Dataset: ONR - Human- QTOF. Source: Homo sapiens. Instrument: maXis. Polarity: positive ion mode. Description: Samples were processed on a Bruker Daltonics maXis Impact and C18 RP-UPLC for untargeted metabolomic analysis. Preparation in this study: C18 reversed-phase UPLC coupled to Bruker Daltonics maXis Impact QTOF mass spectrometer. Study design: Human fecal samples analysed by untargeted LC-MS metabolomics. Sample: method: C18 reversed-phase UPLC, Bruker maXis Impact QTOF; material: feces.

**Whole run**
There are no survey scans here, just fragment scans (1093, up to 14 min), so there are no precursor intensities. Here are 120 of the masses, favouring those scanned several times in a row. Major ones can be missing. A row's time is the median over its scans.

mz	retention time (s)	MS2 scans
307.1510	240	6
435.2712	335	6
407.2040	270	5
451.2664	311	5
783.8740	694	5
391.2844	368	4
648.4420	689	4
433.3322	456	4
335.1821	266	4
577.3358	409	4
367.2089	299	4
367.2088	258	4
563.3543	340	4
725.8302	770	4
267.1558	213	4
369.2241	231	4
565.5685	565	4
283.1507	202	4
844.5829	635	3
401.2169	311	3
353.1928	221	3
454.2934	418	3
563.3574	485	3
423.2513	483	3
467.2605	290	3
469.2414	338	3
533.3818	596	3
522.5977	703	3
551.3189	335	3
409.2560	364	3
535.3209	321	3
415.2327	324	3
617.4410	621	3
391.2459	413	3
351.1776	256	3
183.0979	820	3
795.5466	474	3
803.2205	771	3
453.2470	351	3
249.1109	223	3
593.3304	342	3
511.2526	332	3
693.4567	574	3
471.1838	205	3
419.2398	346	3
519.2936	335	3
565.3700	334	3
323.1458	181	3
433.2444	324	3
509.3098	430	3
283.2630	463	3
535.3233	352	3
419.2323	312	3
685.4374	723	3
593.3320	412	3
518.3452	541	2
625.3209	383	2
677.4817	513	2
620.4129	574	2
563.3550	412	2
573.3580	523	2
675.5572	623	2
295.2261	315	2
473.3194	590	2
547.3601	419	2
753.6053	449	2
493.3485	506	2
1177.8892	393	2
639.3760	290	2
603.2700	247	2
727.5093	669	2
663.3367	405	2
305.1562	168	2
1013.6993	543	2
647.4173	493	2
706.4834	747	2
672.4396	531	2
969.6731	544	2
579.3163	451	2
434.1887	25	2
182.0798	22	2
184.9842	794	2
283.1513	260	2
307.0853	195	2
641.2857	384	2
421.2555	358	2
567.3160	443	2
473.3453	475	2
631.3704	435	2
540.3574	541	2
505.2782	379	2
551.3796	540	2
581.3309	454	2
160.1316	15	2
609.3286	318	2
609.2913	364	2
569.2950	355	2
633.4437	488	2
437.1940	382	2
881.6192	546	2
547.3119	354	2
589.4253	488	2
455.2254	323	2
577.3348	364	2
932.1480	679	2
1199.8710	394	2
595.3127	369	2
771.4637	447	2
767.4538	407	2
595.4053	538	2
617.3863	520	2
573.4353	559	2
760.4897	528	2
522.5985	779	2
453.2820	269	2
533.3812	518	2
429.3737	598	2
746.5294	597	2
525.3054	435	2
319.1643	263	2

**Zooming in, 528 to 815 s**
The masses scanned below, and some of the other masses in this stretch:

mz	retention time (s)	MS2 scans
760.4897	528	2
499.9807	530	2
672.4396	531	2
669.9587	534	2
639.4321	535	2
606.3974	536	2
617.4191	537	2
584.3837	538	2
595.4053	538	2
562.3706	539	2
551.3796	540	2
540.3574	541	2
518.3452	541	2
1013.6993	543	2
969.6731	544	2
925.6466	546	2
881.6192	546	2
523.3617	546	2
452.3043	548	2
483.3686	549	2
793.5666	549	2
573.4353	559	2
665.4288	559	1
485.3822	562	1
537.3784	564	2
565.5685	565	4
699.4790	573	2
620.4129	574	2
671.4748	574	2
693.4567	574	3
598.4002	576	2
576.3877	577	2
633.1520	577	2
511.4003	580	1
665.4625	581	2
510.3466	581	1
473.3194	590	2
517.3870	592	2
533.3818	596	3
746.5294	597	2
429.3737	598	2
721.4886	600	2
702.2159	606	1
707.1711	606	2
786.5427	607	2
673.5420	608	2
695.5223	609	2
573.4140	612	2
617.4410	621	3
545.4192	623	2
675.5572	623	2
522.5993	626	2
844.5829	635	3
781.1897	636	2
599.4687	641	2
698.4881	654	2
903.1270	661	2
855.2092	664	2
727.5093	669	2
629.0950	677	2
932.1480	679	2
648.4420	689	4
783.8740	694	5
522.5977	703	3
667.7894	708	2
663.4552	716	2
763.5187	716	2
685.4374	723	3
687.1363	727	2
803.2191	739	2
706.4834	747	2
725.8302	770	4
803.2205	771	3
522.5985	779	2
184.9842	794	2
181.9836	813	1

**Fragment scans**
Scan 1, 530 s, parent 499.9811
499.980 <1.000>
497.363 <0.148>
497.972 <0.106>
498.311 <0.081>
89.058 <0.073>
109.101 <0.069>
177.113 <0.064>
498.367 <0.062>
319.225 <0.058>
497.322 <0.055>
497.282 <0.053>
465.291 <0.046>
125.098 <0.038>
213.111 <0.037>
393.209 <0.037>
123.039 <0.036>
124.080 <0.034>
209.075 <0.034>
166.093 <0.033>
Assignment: Low-mass fragments fit 109.101 C8H13+, 89.058 C4H9O2+. Often a marker: 89.058 (polyethylene glycol unit); isomers are possible. Formula: undetermined. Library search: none.

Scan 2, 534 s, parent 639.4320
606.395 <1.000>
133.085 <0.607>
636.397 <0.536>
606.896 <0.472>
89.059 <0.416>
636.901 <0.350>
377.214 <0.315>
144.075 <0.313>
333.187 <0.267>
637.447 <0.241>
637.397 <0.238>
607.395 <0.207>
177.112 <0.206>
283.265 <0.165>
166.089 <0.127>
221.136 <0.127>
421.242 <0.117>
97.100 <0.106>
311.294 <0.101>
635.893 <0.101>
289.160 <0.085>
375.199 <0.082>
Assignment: Low-mass fragments fit 97.100 C7H13+, 89.059 C4H9O2+. Often a marker: 89.059 (polyethylene glycol unit); isomers are possible. Formula: undetermined. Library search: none.

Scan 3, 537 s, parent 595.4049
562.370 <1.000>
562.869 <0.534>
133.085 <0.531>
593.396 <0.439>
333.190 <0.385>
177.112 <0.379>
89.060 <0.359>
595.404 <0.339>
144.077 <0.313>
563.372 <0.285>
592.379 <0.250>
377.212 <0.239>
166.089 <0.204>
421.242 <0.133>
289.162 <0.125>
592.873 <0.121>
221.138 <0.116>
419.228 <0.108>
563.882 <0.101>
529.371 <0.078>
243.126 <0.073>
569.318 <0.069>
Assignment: Low-mass fragments fit 89.060 C4H9O2+. Often a marker: 89.060 (polyethylene glycol unit); isomers are possible. Formula: undetermined. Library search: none.

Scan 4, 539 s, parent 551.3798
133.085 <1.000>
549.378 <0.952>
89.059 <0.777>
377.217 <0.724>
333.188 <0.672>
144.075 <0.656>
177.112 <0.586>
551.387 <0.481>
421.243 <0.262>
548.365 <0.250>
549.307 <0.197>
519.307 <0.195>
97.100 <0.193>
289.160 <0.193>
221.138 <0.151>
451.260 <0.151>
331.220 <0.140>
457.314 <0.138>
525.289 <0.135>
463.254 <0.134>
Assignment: Low-mass fragments fit 97.100 C7H13+, 89.059 C4H9O2+. Often a marker: 89.059 (polyethylene glycol unit); isomers are possible. Formula: undetermined. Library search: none.

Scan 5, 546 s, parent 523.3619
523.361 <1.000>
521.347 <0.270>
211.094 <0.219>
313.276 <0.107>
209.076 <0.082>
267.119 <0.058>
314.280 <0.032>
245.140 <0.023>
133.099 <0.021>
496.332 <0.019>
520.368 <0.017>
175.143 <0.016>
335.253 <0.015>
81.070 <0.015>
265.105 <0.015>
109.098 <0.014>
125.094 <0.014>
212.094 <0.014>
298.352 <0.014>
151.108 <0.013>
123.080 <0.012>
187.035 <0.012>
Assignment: Ion formula C28H52NaO7+; adduct and structure open.

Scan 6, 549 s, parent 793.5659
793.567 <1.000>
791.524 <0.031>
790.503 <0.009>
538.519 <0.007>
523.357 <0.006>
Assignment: Ion formula C44H83NaO8P+; adduct and structure open. Another ion of the same compound would help confirm this.

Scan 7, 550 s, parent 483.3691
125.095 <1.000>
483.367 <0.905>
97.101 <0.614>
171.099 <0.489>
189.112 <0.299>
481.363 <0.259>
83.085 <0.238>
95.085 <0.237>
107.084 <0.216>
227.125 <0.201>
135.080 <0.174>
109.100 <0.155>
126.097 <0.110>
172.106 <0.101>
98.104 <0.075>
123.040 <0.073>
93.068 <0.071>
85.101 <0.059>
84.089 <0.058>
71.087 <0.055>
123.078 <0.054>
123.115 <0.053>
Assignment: Tentative composition C28H51O6+. Another ion of the same compound would help confirm this.
Peak formulas, by exact mass: m/z 83.085 C6H11+; m/z 85.101 C6H13+; m/z 93.068 C7H9+; m/z 95.085 C7H11+; m/z 97.101 C7H13+; m/z 107.084 C8H11+; m/z 109.100 C8H13+; m/z 123.115 C9H15+; m/z 125.095 C8H13O+; m/z 135.080 C9H11O+; m/z 171.099 C9H15O3+; m/z 189.112 C9H17O4+; m/z 227.125 C12H19O4+

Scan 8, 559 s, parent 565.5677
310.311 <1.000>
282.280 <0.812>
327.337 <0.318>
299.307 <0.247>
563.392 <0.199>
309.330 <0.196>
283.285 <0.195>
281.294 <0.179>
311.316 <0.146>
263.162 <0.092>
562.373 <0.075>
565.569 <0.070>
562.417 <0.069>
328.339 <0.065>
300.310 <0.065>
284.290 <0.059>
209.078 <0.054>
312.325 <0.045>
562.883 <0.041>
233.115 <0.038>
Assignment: Likely N-[2-(hexadecanoylamino)ethyl]octadecanamide, CCCCCCCCCCCCCCCCCC(=O)NCCNC(=O)CCCCCCCCCCCCCCC or a close isomer (C36H72N2O2, [M+H]+).

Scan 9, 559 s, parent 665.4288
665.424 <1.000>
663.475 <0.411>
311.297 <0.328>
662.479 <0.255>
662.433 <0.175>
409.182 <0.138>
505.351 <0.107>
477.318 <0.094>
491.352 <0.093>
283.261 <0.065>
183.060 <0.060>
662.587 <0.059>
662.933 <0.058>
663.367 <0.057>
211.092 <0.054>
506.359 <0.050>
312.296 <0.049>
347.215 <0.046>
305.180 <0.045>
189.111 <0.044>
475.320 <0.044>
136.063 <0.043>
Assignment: Tentative composition C35H62NaO10+. Another ion of the same compound would help confirm this.

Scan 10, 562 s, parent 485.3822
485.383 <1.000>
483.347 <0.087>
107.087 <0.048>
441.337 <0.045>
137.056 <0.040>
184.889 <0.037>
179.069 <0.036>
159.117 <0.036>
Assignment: Ion formula C28H53O6+; adduct and structure open. This scan alone may not settle the call.

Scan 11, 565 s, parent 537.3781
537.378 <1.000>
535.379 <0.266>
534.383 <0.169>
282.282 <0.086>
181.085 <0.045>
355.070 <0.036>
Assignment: Tentative composition C29H54NaO7+. This scan alone may not settle the call.

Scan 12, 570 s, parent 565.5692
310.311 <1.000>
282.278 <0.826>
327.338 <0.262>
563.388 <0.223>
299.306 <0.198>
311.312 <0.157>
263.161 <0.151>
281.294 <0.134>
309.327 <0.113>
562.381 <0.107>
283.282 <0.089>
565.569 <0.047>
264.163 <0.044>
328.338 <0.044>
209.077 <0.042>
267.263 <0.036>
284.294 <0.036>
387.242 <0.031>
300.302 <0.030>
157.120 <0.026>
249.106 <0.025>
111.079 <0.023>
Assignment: Ion formula C36H73N2O2+; adduct and structure open. This scan alone may not settle the call.

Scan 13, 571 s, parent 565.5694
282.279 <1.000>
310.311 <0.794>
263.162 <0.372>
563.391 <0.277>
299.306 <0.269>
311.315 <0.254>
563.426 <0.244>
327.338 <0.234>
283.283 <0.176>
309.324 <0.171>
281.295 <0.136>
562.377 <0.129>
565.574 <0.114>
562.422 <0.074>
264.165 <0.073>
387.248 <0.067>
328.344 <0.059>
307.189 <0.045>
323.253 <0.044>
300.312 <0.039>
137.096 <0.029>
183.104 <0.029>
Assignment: [M+H]+ of C36H72N2O2; a weak lead is N-[2-(hexadecanoylamino)ethyl]octadecanamide, CCCCCCCCCCCCCCCCCC(=O)NCCNC(=O)CCCCCCCCCCCCCCC or something close to it. This scan alone may not settle the call.
Peak formulas, by exact mass: m/z 281.295 C18H37N2+; m/z 282.279 C18H36NO+; m/z 299.306 C18H39N2O+; m/z 309.324 C20H41N2+; m/z 310.311 C20H40NO+

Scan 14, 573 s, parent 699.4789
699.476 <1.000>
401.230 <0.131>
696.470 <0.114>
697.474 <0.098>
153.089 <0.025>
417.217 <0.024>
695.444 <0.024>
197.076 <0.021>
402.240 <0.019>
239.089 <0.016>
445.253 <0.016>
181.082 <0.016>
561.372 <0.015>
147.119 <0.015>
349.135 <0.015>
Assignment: Tentative composition C40H68NaO8+. This scan alone may not settle the call.
Peak formulas, by exact mass: m/z 153.089 C9H13O2+; m/z 181.082 C8H14NaO3+; m/z 197.076 C8H14NaO4+; m/z 417.217 C22H34NaO6+; m/z 699.476 C40H68NaO8+ precursor

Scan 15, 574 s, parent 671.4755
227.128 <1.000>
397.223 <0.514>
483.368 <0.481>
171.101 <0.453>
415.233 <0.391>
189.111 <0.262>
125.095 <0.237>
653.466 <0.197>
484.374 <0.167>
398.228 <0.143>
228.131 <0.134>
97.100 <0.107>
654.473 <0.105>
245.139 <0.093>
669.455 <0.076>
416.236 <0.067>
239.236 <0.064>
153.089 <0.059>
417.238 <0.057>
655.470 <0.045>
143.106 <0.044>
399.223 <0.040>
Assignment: Tentative composition C37H67O10+.
Peak formulas, by exact mass: m/z 97.100 C7H13+; m/z 125.095 C8H13O+; m/z 143.106 C8H15O2+; m/z 153.089 C9H13O2+; m/z 171.101 C9H15O3+; m/z 189.111 C9H17O4+; m/z 227.128 C12H19O4+; m/z 239.236 C16H31O+; m/z 245.139 C12H21O5+; m/z 397.223 C21H33O7+; m/z 399.223 C17H35O10+; m/z 415.233 C21H35O8+; m/z 483.368 C28H51O6+

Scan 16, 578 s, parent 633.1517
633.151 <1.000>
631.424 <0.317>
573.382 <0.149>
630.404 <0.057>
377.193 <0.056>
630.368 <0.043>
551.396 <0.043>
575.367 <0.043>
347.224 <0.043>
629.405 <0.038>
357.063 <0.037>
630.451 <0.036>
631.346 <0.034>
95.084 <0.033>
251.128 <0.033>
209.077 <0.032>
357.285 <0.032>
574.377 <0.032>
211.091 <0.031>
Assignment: Reads as siloxane background ion. This scan alone may not settle the call.

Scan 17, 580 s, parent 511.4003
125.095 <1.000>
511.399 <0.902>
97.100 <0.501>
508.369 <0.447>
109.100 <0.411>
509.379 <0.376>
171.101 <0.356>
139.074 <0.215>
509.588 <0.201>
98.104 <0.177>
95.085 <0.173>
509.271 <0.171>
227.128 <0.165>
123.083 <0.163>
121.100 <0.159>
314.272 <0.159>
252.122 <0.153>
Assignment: Tentative composition C30H55O6+. Another ion of the same compound would help confirm this.
Peak formulas, by exact mass: m/z 95.085 C7H11+; m/z 97.100 C7H13+; m/z 109.100 C8H13+; m/z 121.100 C9H13+; m/z 125.095 C8H13O+; m/z 139.074 C8H11O2+; m/z 171.101 C9H15O3+; m/z 227.128 C12H19O4+; m/z 511.399 C30H55O6+ precursor

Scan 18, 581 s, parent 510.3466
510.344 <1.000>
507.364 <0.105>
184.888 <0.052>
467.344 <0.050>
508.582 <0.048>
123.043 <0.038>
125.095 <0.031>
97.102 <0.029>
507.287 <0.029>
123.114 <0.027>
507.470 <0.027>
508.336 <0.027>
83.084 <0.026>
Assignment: Low-mass fragments fit 97.102 C7H13+, 83.084 C6H11+. Formula: undetermined. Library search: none.

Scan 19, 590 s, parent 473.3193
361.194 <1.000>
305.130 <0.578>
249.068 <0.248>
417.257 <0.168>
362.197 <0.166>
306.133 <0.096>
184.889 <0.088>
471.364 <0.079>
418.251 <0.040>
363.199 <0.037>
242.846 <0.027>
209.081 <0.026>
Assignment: Ion C29H46O3P+, likely [M+H]+ of C29H45O3P; structure open.

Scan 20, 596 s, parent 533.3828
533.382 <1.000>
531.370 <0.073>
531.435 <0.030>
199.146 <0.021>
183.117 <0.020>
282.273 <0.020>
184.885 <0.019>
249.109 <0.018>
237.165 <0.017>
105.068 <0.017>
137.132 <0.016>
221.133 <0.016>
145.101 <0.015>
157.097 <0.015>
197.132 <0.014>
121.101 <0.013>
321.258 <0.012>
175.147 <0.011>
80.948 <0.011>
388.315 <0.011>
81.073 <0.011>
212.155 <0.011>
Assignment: Low-mass fragments fit 145.101 C11H13+, 137.132 C10H17+, 121.101 C9H13+. Formula: undetermined. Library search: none.

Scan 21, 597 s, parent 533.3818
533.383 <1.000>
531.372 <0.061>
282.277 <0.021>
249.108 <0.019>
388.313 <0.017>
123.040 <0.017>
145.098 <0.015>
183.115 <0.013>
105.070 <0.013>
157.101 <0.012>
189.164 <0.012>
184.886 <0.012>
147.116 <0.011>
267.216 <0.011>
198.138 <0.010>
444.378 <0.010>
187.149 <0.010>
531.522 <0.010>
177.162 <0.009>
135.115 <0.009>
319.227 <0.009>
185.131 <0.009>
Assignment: Low-mass fragments fit 147.116 C11H15+, 105.070 C8H9+. Formula: undetermined. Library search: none.

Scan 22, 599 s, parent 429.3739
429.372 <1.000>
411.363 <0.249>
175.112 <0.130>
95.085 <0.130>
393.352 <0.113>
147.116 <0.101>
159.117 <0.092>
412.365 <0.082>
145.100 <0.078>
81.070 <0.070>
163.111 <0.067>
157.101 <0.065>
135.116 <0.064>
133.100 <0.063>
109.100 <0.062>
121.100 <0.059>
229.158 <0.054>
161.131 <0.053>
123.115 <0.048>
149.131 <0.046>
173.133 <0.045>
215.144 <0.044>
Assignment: [M+H]+ of C29H48O2; a weak lead is CCC(CCC(C)C1CCC2C3C(=O)C=C4CC(O)CCC4(C)C3CCC12C)C(C)C or something close to it. Class: Steroids and steroid derivatives.
Structure candidates for C29H48O2 [M+H]+, most likely first: CCC(CCC(C)C1CCC2C3C(=O)C=C4CC(O)CCC4(C)C3CCC12C)C(C)C: 0.24; 6alpha-hydroxystigmast-4-en-3-one, CCC(CCC(C)C1CCC2C3CC(O)C4=CC(=O)CCC4(C)C3CCC12C)C(C)C: 0.10; CCC(CCC(C)C1CCC2C3C(C=O)=C4CC(O)CCC4(C)C3CCC12C)C(C)C: 0.05; not listed: 0.61
Peak formulas, by exact mass: m/z 81.070 C6H9+; m/z 95.085 C7H11+; m/z 109.100 C8H13+; m/z 121.100 C9H13+; m/z 123.115 C9H15+; m/z 133.100 C10H13+; m/z 135.116 C10H15+; m/z 145.100 C11H13+; m/z 147.116 C11H15+; m/z 149.131 C11H17+; m/z 157.101 C12H13+; m/z 161.131 C12H17+; m/z 163.111 C11H15O+; m/z 173.133 C13H17+; m/z 175.112 C12H15O+; m/z 229.158 C16H21O+; m/z 393.352 C29H45+ (loss of 2 H2O); m/z 411.363 C29H47O+ (loss of H2O); m/z 429.372 C29H49O2+ precursor

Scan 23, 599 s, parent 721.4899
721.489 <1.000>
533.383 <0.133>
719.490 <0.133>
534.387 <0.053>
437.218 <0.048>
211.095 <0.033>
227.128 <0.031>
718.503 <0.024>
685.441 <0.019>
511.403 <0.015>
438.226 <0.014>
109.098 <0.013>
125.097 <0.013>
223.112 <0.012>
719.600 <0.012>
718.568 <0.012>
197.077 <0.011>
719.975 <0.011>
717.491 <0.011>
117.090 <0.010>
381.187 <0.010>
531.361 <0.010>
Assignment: Tentative composition C39H70NaO10+. This scan alone may not settle the call.

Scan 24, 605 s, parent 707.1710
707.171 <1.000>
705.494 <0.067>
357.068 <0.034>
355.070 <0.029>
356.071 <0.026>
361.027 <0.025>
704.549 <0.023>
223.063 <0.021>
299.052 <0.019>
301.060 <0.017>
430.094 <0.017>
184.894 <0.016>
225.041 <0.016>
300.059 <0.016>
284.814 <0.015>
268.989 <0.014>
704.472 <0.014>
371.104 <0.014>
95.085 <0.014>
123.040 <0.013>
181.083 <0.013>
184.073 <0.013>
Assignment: Low-mass fragments fit 95.085 C7H11+. Formula: undetermined. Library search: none.

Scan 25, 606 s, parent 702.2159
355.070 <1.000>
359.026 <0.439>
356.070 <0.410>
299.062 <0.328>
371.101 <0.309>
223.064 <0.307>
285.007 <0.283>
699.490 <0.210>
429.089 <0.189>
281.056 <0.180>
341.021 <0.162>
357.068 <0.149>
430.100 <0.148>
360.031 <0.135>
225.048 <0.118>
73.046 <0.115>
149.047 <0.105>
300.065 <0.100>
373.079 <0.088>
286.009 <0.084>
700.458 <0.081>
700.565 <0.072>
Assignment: Reads as siloxane background ion.

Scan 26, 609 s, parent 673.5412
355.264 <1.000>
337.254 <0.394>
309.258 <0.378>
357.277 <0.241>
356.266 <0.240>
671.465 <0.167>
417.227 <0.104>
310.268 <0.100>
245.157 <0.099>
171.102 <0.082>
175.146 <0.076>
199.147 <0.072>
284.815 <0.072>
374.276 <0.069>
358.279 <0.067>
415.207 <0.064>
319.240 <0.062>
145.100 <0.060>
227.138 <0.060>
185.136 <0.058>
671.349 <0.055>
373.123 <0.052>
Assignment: Likely CCCCCCCCC=CCCCCCCCC(=O)OC1CCC2(C)C(C1)CC(O)C1C2CC(O)C2(C)C(C(C)CCC(=O)O)CCC12 or a close isomer (C42H72O6, [M+H]+). Class: Steroids and steroid derivatives.
Structure candidates for C42H72O6 [M+H]+, most likely first: CCCCCCCCC=CCCCCCCCC(=O)OC1CCC2(C)C(C1)CC(O)C1C2CC(O)C2(C)C(C(C)CCC(=O)O)CCC12: 0.21; not listed: 0.79
Peak formulas, by exact mass: m/z 145.100 C11H13+; m/z 171.102 C9H15O3+; m/z 175.146 C13H19+; m/z 199.147 C15H19+; m/z 309.258 C23H33+; m/z 319.240 C24H31+; m/z 337.254 C17H37O6+; m/z 355.264 C24H35O2+; m/z 357.277 C24H37O2+

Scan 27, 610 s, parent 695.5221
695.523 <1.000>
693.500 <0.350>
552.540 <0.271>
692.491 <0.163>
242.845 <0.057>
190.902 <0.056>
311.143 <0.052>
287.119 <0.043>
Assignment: Appears at about the same time as scan 26, and the two masses fit one molecule, C42H72O6, as [M+H]+ there and [M+Na]+ here. The ion is then C42H72NaO6+.

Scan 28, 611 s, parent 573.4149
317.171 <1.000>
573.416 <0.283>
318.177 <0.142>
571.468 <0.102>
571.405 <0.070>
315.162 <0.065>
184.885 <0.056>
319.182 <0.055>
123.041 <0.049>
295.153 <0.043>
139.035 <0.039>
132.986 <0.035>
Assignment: Ion C33H58NaO6+, likely [M+Na]+ of C33H58O6; structure open.
Peak formulas, by exact mass: m/z 123.041 C5H8NaO2+; m/z 295.153 C16H23O5+; m/z 317.171 C17H26NaO4+

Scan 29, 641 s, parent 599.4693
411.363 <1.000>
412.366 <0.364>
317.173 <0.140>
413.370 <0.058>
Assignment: Ion C38H63O5+, likely [M+H]+ of C38H62O5; structure open.
Structure candidates for C38H62O5 [M+H]+, most likely first: CCC(CCC(C)C1CCC2C3C(=O)C=C4CC(OC(=O)CCCCCCCC(=O)O)CCC4(C)C3CCC12C)C(C)C (in silico): 0.15; not listed: 0.85
Peak formulas, by exact mass: m/z 317.173 C19H25O4+; m/z 411.363 C29H47O+

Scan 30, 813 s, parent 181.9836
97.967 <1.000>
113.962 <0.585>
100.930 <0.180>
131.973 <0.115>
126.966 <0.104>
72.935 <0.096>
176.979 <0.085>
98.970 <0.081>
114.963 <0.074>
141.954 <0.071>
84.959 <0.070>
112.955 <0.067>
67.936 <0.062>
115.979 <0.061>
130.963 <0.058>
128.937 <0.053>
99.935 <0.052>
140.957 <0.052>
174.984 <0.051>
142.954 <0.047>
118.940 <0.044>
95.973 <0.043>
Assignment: Reads as inorganic or metal-containing ion.

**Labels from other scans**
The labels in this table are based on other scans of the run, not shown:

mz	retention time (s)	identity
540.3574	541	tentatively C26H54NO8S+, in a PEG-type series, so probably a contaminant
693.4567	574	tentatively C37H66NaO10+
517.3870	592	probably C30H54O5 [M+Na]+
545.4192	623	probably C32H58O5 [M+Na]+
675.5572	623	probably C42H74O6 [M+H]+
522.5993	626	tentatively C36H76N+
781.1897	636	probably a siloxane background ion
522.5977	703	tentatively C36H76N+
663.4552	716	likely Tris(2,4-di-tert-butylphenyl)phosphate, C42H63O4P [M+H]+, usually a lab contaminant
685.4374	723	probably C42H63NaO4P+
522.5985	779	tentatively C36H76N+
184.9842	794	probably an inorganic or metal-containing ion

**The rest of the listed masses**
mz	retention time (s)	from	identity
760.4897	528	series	probably an ethoxylated polymer, one of a series 44.026 Da apart in neutral mass
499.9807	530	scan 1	not assigned
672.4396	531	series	probably an ethoxylated polymer, one of a series 44.026 Da apart in neutral mass
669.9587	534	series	probably an ethoxylated polymer, one of a series 44.026 Da apart in neutral mass
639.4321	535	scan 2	not assigned
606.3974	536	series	probably an ethoxylated polymer, one of a series 44.026 Da apart in neutral mass
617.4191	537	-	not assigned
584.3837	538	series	probably an ethoxylated polymer, one of a series 44.026 Da apart in neutral mass
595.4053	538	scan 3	not assigned
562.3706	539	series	probably an ethoxylated polymer, one of a series 44.026 Da apart in neutral mass
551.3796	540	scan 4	not assigned
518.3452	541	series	probably an ethoxylated polymer, one of a series 44.026 Da apart in neutral mass
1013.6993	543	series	probably an ethoxylated polymer, one of a series 44.026 Da apart in neutral mass
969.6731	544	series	probably an ethoxylated polymer, one of a series 44.026 Da apart in neutral mass
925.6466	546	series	probably an ethoxylated polymer, one of a series 44.026 Da apart in neutral mass
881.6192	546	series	probably an ethoxylated polymer, one of a series 44.026 Da apart in neutral mass
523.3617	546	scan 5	probably C28H52NaO7+
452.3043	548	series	probably an ethoxylated polymer, one of a series 44.026 Da apart in neutral mass
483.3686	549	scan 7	tentatively C28H51O6+
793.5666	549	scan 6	probably C44H83NaO8P+, in a PEG-type series, so probably a contaminant
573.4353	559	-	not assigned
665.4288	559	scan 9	tentatively C35H62NaO10+
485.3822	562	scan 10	probably C28H53O6+
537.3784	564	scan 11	tentatively C29H54NaO7+
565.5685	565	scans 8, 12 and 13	likely N-[2-(hexadecanoylamino)ethyl]octadecanamide or an isomer, C36H72N2O2 [M+H]+, usually a lab contaminant
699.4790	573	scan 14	tentatively C40H68NaO8+
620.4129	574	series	probably an ethoxylated polymer, one of a series 44.026 Da apart in neutral mass
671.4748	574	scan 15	tentatively C37H67O10+
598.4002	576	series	probably an ethoxylated polymer, one of a series 44.026 Da apart in neutral mass
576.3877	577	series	probably an ethoxylated polymer, one of a series 44.026 Da apart in neutral mass
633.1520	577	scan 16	probably a siloxane background ion
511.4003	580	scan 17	tentatively C30H55O6+
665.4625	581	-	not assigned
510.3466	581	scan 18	not assigned
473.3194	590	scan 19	probably C29H45O3P [M+H]+
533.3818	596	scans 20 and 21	not assigned
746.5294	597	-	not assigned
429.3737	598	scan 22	tentatively CCC(CCC(C)C1CCC2C3C(=O)C=C4CC(O)CCC4(C)C3CCC12C)C(C)C or an isomer, C29H48O2 [M+H]+
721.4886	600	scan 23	tentatively C39H70NaO10+
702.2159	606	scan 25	probably a siloxane background ion
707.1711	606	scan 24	not assigned
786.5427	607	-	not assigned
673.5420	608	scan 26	likely CCCCCCCCC=CCCCCCCCC(=O)OC1CCC2(C)C(C1)CC(O)C1C2CC(O)C2(C)C(C(C)CCC(=O)O)CCC12 or an isomer, C42H72O6 [M+H]+
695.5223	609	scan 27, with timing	probably [M+Na]+ of the molecule that gives 673.5420 (C42H72O6)
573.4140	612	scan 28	probably C33H58O6 [M+Na]+
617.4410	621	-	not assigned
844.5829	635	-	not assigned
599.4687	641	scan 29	probably C38H62O5 [M+H]+
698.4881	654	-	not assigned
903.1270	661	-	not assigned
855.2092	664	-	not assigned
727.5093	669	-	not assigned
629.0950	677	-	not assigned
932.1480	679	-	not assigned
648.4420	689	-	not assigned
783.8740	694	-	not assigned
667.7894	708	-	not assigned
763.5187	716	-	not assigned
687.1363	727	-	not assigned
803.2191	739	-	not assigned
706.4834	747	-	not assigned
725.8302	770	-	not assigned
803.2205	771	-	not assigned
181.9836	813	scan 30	probably an inorganic or metal-containing ion

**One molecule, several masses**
- At 608 s, 2 masses probably come from one molecule, likely CCCCCCCCC=CCCCCCCCC(=O)OC1CCC2(C)C(C1)CC(O)C1C2CC(O)C2(C)C(C(C)CCC(=O)O)CCC12 or an isomer (C42H72O6): 673.5420 [M+H]+ and 695.5223 [M+Na]+.